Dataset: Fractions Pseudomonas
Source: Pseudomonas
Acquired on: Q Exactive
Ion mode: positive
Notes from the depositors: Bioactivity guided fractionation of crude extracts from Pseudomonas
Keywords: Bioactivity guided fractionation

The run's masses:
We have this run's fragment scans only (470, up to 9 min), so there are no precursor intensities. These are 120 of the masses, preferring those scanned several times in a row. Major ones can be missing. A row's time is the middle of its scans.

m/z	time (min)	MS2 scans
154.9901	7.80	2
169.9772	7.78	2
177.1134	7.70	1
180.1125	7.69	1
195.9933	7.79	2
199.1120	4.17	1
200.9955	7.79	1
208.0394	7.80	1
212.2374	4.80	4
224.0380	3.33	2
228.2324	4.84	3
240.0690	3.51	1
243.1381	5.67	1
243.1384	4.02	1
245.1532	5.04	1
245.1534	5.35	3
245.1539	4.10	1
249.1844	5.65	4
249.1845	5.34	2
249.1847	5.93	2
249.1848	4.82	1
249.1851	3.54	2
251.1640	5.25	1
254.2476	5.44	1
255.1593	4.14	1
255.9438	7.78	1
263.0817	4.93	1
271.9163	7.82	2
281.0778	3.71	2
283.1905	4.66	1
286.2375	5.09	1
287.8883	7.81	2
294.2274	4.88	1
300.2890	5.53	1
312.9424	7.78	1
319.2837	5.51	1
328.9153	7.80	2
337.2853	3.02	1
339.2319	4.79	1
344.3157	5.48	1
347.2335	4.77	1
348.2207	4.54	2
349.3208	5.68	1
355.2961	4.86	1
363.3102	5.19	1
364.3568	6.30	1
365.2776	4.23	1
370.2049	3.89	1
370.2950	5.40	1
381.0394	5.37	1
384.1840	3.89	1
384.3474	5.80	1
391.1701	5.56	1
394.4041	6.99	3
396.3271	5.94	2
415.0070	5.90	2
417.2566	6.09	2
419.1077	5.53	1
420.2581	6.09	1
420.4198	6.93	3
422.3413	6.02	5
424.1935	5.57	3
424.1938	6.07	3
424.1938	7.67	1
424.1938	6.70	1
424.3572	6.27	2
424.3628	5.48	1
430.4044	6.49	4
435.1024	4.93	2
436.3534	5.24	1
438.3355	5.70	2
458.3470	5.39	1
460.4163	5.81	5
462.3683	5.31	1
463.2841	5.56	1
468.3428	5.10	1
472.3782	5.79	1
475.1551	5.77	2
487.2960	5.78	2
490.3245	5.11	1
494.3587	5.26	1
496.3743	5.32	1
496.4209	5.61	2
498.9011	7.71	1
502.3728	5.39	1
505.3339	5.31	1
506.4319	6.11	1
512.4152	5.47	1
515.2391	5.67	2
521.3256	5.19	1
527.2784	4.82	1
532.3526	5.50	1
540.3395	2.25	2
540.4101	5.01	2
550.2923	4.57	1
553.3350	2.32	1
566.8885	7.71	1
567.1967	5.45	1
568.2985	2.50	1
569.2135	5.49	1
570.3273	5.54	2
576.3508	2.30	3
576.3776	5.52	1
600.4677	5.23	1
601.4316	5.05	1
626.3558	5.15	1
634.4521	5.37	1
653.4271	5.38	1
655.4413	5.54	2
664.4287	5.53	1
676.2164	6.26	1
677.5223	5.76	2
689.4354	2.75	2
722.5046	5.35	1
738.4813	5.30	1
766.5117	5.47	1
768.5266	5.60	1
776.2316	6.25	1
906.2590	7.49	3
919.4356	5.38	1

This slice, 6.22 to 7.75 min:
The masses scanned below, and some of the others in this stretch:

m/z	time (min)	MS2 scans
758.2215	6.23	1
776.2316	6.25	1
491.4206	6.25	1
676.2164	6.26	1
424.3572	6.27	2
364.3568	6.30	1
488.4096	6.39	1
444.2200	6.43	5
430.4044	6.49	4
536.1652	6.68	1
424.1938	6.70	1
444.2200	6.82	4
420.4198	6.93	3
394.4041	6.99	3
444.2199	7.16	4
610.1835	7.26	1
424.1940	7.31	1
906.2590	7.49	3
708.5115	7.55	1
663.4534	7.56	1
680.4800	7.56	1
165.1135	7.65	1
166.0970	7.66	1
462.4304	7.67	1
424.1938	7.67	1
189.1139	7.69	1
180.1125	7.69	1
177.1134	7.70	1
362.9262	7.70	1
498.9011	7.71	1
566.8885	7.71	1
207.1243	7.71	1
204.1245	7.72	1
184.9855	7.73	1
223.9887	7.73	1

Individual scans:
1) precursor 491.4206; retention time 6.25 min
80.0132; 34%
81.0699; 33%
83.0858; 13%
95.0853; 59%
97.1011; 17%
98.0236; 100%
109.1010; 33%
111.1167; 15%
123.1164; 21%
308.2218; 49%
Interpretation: Best formula C30H54N2O3 as [M+H]+; not identified further.
Peaks: 308.2218 C18H30NO3+; 123.1164 C9H15+; 111.1167 C8H15+; 109.1010 C8H13+; 98.0236 C4H4NO2+; 97.1011 C7H13+; 95.0853 C7H11+; 83.0858 C6H11+; 81.0699 C6H9+; 80.0132 C4H2NO+

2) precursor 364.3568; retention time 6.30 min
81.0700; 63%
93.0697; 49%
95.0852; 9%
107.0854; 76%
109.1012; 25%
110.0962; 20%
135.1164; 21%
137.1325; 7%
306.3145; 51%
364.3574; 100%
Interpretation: Tentative composition C24H46NO+. Confidence 0.86.
Peaks: 364.3574 C24H46NO+ precursor; 306.3145 C21H40N+ (C3H6O lost); 137.1325 C10H17+; 135.1164 C10H15+; 110.0962 C7H12N+; 109.1012 C8H13+; 107.0854 C8H11+; 95.0852 C7H11+; 93.0697 C7H9+; 81.0700 C6H9+

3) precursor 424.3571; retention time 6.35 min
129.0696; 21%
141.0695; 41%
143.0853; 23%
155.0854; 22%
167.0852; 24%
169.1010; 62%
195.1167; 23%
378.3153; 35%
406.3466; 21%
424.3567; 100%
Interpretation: Tentative composition C29H46NO+. Confidence 0.63.
Peaks: 424.3567 C29H46NO+ precursor; 406.3466 C29H44N+ (H2O lost); 378.3153 C27H40N+ (C2H6O lost); 195.1167 C15H15+; 169.1010 C13H13+; 167.0852 C13H11+; 155.0854 C12H11+; 143.0853 C11H11+; 141.0695 C11H9+; 129.0696 C10H9+

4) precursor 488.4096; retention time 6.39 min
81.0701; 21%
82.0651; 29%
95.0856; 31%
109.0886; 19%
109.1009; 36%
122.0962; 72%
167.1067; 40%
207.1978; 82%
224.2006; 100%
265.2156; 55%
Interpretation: Formula candidates: C31H54NO3+ 0.90. Assuming C31H54NO3+: assigned product ions: 265.2156 C17H29O2+, 224.2006 C14H26NO+, 167.1067 C10H15O2+, 122.0962 C8H12N+, 109.1009 C8H13+, 95.0856 C7H11+, 82.0651 C5H8N+, 81.0701 C6H9+. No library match.

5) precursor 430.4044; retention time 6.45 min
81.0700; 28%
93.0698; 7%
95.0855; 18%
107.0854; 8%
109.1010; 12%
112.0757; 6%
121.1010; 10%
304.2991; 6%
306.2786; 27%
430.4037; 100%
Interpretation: Likely formula C29H51NO ([M+H]+, ion C29H52NO+). Confidence 0.79.
Peaks: 430.4037 C29H52NO+ precursor; 306.2786 C20H36NO+; 304.2991 C21H38N+; 121.1010 C9H13+; 112.0757 C6H10NO+; 109.1010 C8H13+; 107.0854 C8H11+; 95.0855 C7H11+; 93.0698 C7H9+; 81.0700 C6H9+

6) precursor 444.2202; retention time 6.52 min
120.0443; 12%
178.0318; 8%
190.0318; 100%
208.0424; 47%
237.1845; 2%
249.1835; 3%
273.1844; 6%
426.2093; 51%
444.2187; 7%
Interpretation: Likely formula C25H33NO4S ([M+H]+, ion C25H34NO4S+). Confidence 0.97.
Peaks: 444.2187 C25H34NO4S+ precursor; 426.2093 C25H32NO3S+ (H2O lost); 273.1844 C18H25O2+; 208.0424 C10H10NO2S+; 190.0318 C10H8NOS+; 178.0318 C9H8NOS+; 120.0443 C7H6NO+

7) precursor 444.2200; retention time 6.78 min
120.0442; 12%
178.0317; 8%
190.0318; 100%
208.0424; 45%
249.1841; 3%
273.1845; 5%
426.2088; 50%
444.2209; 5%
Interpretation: Likely formula C25H33NO4S ([M+H]+, ion C25H34NO4S+). Confidence 0.97.
Peaks: 444.2209 C25H34NO4S+ precursor; 426.2088 C25H32NO3S+ (H2O lost); 273.1845 C18H25O2+; 208.0424 C10H10NO2S+; 190.0318 C10H8NOS+; 178.0317 C9H8NOS+; 120.0442 C7H6NO+

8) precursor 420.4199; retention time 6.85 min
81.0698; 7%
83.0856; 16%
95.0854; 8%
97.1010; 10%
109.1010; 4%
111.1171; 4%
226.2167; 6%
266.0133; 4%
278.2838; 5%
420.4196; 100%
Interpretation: Tentative composition C28H54NO+. Confidence 0.81.
Peaks: 420.4196 C28H54NO+ precursor; 278.2838 C19H36N+; 226.2167 C14H28NO+; 111.1171 C8H15+; 109.1010 C8H13+; 97.1010 C7H13+; 95.0854 C7H11+; 83.0856 C6H11+; 81.0698 C6H9+

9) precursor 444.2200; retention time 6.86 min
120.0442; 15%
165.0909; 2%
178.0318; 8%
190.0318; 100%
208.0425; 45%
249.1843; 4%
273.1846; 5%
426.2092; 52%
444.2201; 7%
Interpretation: Likely formula C25H33NO4S ([M+H]+, ion C25H34NO4S+). Confidence 0.97.
Peaks: 444.2201 C25H34NO4S+ precursor; 426.2092 C25H32NO3S+ (H2O lost); 273.1846 C18H25O2+; 249.1843 C16H25O2+; 208.0425 C10H10NO2S+; 190.0318 C10H8NOS+; 178.0318 C9H8NOS+; 120.0442 C7H6NO+

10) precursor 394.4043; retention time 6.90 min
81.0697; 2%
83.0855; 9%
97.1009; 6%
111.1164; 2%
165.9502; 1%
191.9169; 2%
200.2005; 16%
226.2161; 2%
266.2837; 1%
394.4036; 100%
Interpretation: Likely formula C26H51NO ([M+H]+, ion C26H52NO+). Confidence 0.82.
Peaks: 394.4036 C26H52NO+ precursor; 266.2837 C18H36N+; 226.2161 C14H28NO+; 200.2005 C12H26NO+; 111.1164 C8H15+; 97.1009 C7H13+; 83.0855 C6H11+; 81.0697 C6H9+

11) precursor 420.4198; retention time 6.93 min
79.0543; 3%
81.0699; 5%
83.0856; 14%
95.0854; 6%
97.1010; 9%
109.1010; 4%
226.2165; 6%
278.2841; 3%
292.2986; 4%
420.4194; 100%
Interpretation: Tentative composition C28H54NO+. Confidence 0.81.
Peaks: 420.4194 C28H54NO+ precursor; 292.2986 C20H38N+; 278.2841 C19H36N+; 226.2165 C14H28NO+; 109.1010 C8H13+; 97.1010 C7H13+; 95.0854 C7H11+; 83.0856 C6H11+; 81.0699 C6H9+; 79.0543 C6H7+

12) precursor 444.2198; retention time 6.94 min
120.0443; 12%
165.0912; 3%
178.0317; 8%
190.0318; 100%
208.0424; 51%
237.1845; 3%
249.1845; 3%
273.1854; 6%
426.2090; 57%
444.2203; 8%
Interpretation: Likely formula C25H33NO4S ([M+H]+, ion C25H34NO4S+). Confidence 0.97.
Peaks: 444.2203 C25H34NO4S+ precursor; 426.2090 C25H32NO3S+ (H2O lost); 273.1854 C18H25O2+; 208.0424 C10H10NO2S+; 190.0318 C10H8NOS+; 178.0317 C9H8NOS+; 120.0443 C7H6NO+

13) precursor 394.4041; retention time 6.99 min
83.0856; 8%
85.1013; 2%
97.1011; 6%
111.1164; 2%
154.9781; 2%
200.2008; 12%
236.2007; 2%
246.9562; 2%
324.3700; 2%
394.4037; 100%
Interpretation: Likely formula C26H51NO ([M+H]+, ion C26H52NO+). Confidence 0.81.
Peaks: 394.4037 C26H52NO+ precursor; 200.2008 C12H26NO+; 111.1164 C8H15+; 97.1011 C7H13+; 85.1013 C6H13+; 83.0856 C6H11+

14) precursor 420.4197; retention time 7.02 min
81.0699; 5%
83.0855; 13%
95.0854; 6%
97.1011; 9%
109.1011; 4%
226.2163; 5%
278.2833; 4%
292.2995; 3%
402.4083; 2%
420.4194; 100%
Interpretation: Tentative composition C28H54NO+. Confidence 0.81.
Peaks: 420.4194 C28H54NO+ precursor; 402.4083 C28H52N+ (H2O lost); 292.2995 C20H38N+; 278.2833 C19H36N+; 226.2163 C14H28NO+; 109.1011 C8H13+; 97.1011 C7H13+; 95.0854 C7H11+; 83.0855 C6H11+; 81.0699 C6H9+

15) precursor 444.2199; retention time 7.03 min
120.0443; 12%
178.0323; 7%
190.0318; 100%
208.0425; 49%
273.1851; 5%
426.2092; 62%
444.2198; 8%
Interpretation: Likely formula C25H33NO4S ([M+H]+, ion C25H34NO4S+). Confidence 0.97.
Peaks: 444.2198 C25H34NO4S+ precursor; 426.2092 C25H32NO3S+ (H2O lost); 273.1851 C18H25O2+; 208.0425 C10H10NO2S+; 190.0318 C10H8NOS+; 178.0323 C9H8NOS+; 120.0443 C7H6NO+

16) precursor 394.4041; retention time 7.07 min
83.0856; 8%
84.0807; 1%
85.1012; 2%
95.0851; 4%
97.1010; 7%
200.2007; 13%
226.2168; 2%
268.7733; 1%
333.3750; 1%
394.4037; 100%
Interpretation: Likely formula C26H51NO ([M+H]+, ion C26H52NO+). Confidence 0.82.
Peaks: 394.4037 C26H52NO+ precursor; 226.2168 C14H28NO+; 200.2007 C12H26NO+; 97.1010 C7H13+; 95.0851 C7H11+; 85.1012 C6H13+; 84.0807 C5H10N+; 83.0856 C6H11+

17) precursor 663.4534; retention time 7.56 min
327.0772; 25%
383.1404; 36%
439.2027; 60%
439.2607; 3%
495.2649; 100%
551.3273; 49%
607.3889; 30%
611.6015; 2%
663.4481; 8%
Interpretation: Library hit: Tris(2,4-di-tert-butylphenyl)phosphate; C42H63O4P; [M+H]+; c1c(C(C)(C)C)ccc(OP(=O)(Oc2ccc(C(C)(C)C)cc2C(C)(C)C)Oc2ccc(C(C)(C)C)cc2C(C)(C)C)c1C(C)(C)C. Isomers are not excluded.
Peaks: 663.4481 C42H64O4P+ precursor; 607.3889 C38H56O4P+ (C4H8 lost); 551.3273 C34H48O4P+; 495.2649 C30H40O4P+; 439.2027 C26H32O4P+; 383.1404 C22H24O4P+

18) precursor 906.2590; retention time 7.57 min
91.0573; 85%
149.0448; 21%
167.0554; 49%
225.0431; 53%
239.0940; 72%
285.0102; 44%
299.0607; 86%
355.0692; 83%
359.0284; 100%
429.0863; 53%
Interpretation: Reads as siloxane background ion. Confidence 0.95.

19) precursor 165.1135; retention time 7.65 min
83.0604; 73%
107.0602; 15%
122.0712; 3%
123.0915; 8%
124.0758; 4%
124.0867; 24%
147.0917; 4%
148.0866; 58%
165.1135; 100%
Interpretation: Composition C8H13N4+; not identified further. Confidence 1.00.
Peaks: 165.1135 C8H13N4+ precursor; 148.0866 C8H10N3+ (NH3 lost); 124.0867 C6H10N3+ (C2H3N lost); 123.0915 C7H11N2+ (CH2N2 lost); 122.0712 C6H8N3+ (C2H5N lost); 107.0602 C6H7N2+ (C2H6N2 lost); 83.0604 C4H7N2+ (C4H6N2 lost)

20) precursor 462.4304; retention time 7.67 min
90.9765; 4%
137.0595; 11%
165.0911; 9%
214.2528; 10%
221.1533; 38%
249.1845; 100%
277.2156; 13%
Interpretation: Tentative composition C30H56NO2+. Confidence 0.90.
Peaks: 277.2156 C18H29O2+; 249.1845 C16H25O2+; 221.1533 C14H21O2+; 214.2528 C14H32N+; 165.0911 C10H13O2+; 137.0595 C8H9O2+

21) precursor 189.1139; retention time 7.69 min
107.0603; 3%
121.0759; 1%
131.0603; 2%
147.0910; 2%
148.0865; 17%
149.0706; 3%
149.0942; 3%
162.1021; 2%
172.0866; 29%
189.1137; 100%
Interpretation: Composition C10H13N4+; not identified further. Confidence 1.00.
Peaks: 189.1137 C10H13N4+ precursor; 172.0866 C10H10N3+ (NH3 lost); 162.1021 C9H12N3+ (HCN lost); 148.0865 C8H10N3+ (C2H3N lost); 147.0910 C9H11N2+ (CH2N2 lost); 131.0603 C8H7N2+ (C2H6N2 lost); 121.0759 C7H9N2+ (C3H4N2 lost); 107.0603 C6H7N2+ (C4H6N2 lost)

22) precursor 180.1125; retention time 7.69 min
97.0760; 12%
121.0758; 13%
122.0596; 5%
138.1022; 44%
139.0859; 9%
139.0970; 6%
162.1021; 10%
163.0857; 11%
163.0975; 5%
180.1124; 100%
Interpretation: Likely formula C9H13N3O ([M+H]+, ion C9H14N3O+). Confidence 0.81.
Peaks: 180.1124 C9H14N3O+ precursor; 163.0857 C9H11N2O+ (NH3 lost); 162.1021 C9H12N3+ (H2O lost); 139.0859 C7H11N2O+ (C2H3N lost); 138.1022 C7H12N3+ (C2H2O lost); 122.0596 C7H8NO+ (C2H6N2 lost); 121.0758 C7H9N2+ (C2H5NO lost); 97.0760 C5H9N2+ (C4H5NO lost)

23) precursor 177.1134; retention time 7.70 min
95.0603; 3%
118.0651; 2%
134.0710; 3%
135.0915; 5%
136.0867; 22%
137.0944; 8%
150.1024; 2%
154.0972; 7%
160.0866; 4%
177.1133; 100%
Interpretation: Composition C9H13N4+; not identified further. Confidence 1.00.
Peaks: 177.1133 C9H13N4+ precursor; 160.0866 C9H10N3+ (NH3 lost); 150.1024 C8H12N3+ (HCN lost); 137.0944 C7H11N3+•; 136.0867 C7H10N3+ (C2H3N lost); 135.0915 C8H11N2+ (CH2N2 lost); 134.0710 C7H8N3+ (C2H5N lost); 118.0651 C8H8N+ (CH5N3 lost); 95.0603 C5H7N2+ (C4H6N2 lost)

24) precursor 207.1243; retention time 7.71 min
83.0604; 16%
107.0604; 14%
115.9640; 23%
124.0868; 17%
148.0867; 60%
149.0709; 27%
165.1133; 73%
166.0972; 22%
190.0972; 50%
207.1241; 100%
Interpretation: Composition C10H15N4O+; not identified further. Confidence 1.00.
Peaks: 207.1241 C10H15N4O+ precursor; 190.0972 C10H12N3O+ (NH3 lost); 166.0972 C8H12N3O+ (C2H3N lost); 165.1133 C8H13N4+ (C2H2O lost); 149.0709 C8H9N2O+ (C2H6N2 lost); 148.0867 C8H10N3+ (C2H5NO lost); 124.0868 C6H10N3+ (C4H5NO lost); 107.0604 C6H7N2+; 83.0604 C4H7N2+

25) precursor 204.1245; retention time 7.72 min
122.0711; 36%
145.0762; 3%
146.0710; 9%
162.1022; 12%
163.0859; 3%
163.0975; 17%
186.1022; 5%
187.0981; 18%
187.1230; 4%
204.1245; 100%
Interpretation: Composition C10H14N5+; not identified further. Confidence 0.99.
Peaks: 204.1245 C10H14N5+ precursor; 187.0981 C10H11N4+ (NH3 lost); 163.0975 C8H11N4+ (C2H3N lost); 162.1022 C9H12N3+ (CH2N2 lost); 146.0710 C8H8N3+ (C2H6N2 lost); 145.0762 C9H9N2+ (CH5N3 lost); 122.0711 C6H8N3+ (C4H6N2 lost)

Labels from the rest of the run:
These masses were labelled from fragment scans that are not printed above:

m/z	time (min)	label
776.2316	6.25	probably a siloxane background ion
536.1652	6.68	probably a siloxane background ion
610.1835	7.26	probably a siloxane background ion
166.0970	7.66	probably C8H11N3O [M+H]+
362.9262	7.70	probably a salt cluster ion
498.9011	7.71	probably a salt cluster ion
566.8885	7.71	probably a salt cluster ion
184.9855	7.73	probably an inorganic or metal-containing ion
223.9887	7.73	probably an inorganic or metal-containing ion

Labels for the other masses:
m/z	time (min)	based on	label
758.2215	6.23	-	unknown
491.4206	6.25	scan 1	probably C30H54N2O3 [M+H]+
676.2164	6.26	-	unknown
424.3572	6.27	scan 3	tentatively C29H46NO+
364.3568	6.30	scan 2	tentatively C24H46NO+
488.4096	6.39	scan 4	unknown
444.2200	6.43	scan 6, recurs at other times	probably C25H33NO4S [M+H]+ (perhaps background, or a peak's tail)
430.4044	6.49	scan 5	probably C29H51NO [M+H]+
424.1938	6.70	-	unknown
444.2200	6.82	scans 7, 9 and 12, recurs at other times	probably C25H33NO4S [M+H]+ (perhaps background, or a peak's tail)
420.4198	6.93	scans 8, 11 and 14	tentatively C28H54NO+
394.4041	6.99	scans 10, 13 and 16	probably C26H51NO [M+H]+
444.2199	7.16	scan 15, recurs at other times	probably C25H33NO4S [M+H]+ (perhaps background, or a peak's tail)
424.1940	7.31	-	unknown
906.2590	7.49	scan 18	probably a siloxane background ion
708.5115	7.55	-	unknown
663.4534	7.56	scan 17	putatively Tris(2,4-di-tert-butylphenyl)phosphate, C42H63O4P [M+H]+, usually a lab contaminant
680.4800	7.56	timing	probably [M+NH4]+ of the molecule that gives 663.4534 (putatively Tris(2,4-di-tert-butylphenyl)phosphate), usually a lab contaminant
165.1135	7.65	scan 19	C8H13N4+
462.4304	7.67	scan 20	tentatively C30H56NO2+
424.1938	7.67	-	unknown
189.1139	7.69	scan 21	C10H13N4+
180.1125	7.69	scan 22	probably C9H13N3O [M+H]+
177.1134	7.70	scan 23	C9H13N4+
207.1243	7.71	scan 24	C10H15N4O+
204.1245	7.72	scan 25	C10H14N5+

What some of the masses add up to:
- At 7.56 min, 2 masses probably come from one molecule, putatively Tris(2,4-di-tert-butylphenyl)phosphate (C42H63O4P), usually a lab contaminant: 663.4534 [M+H]+ and 680.4800 [M+NH4]+.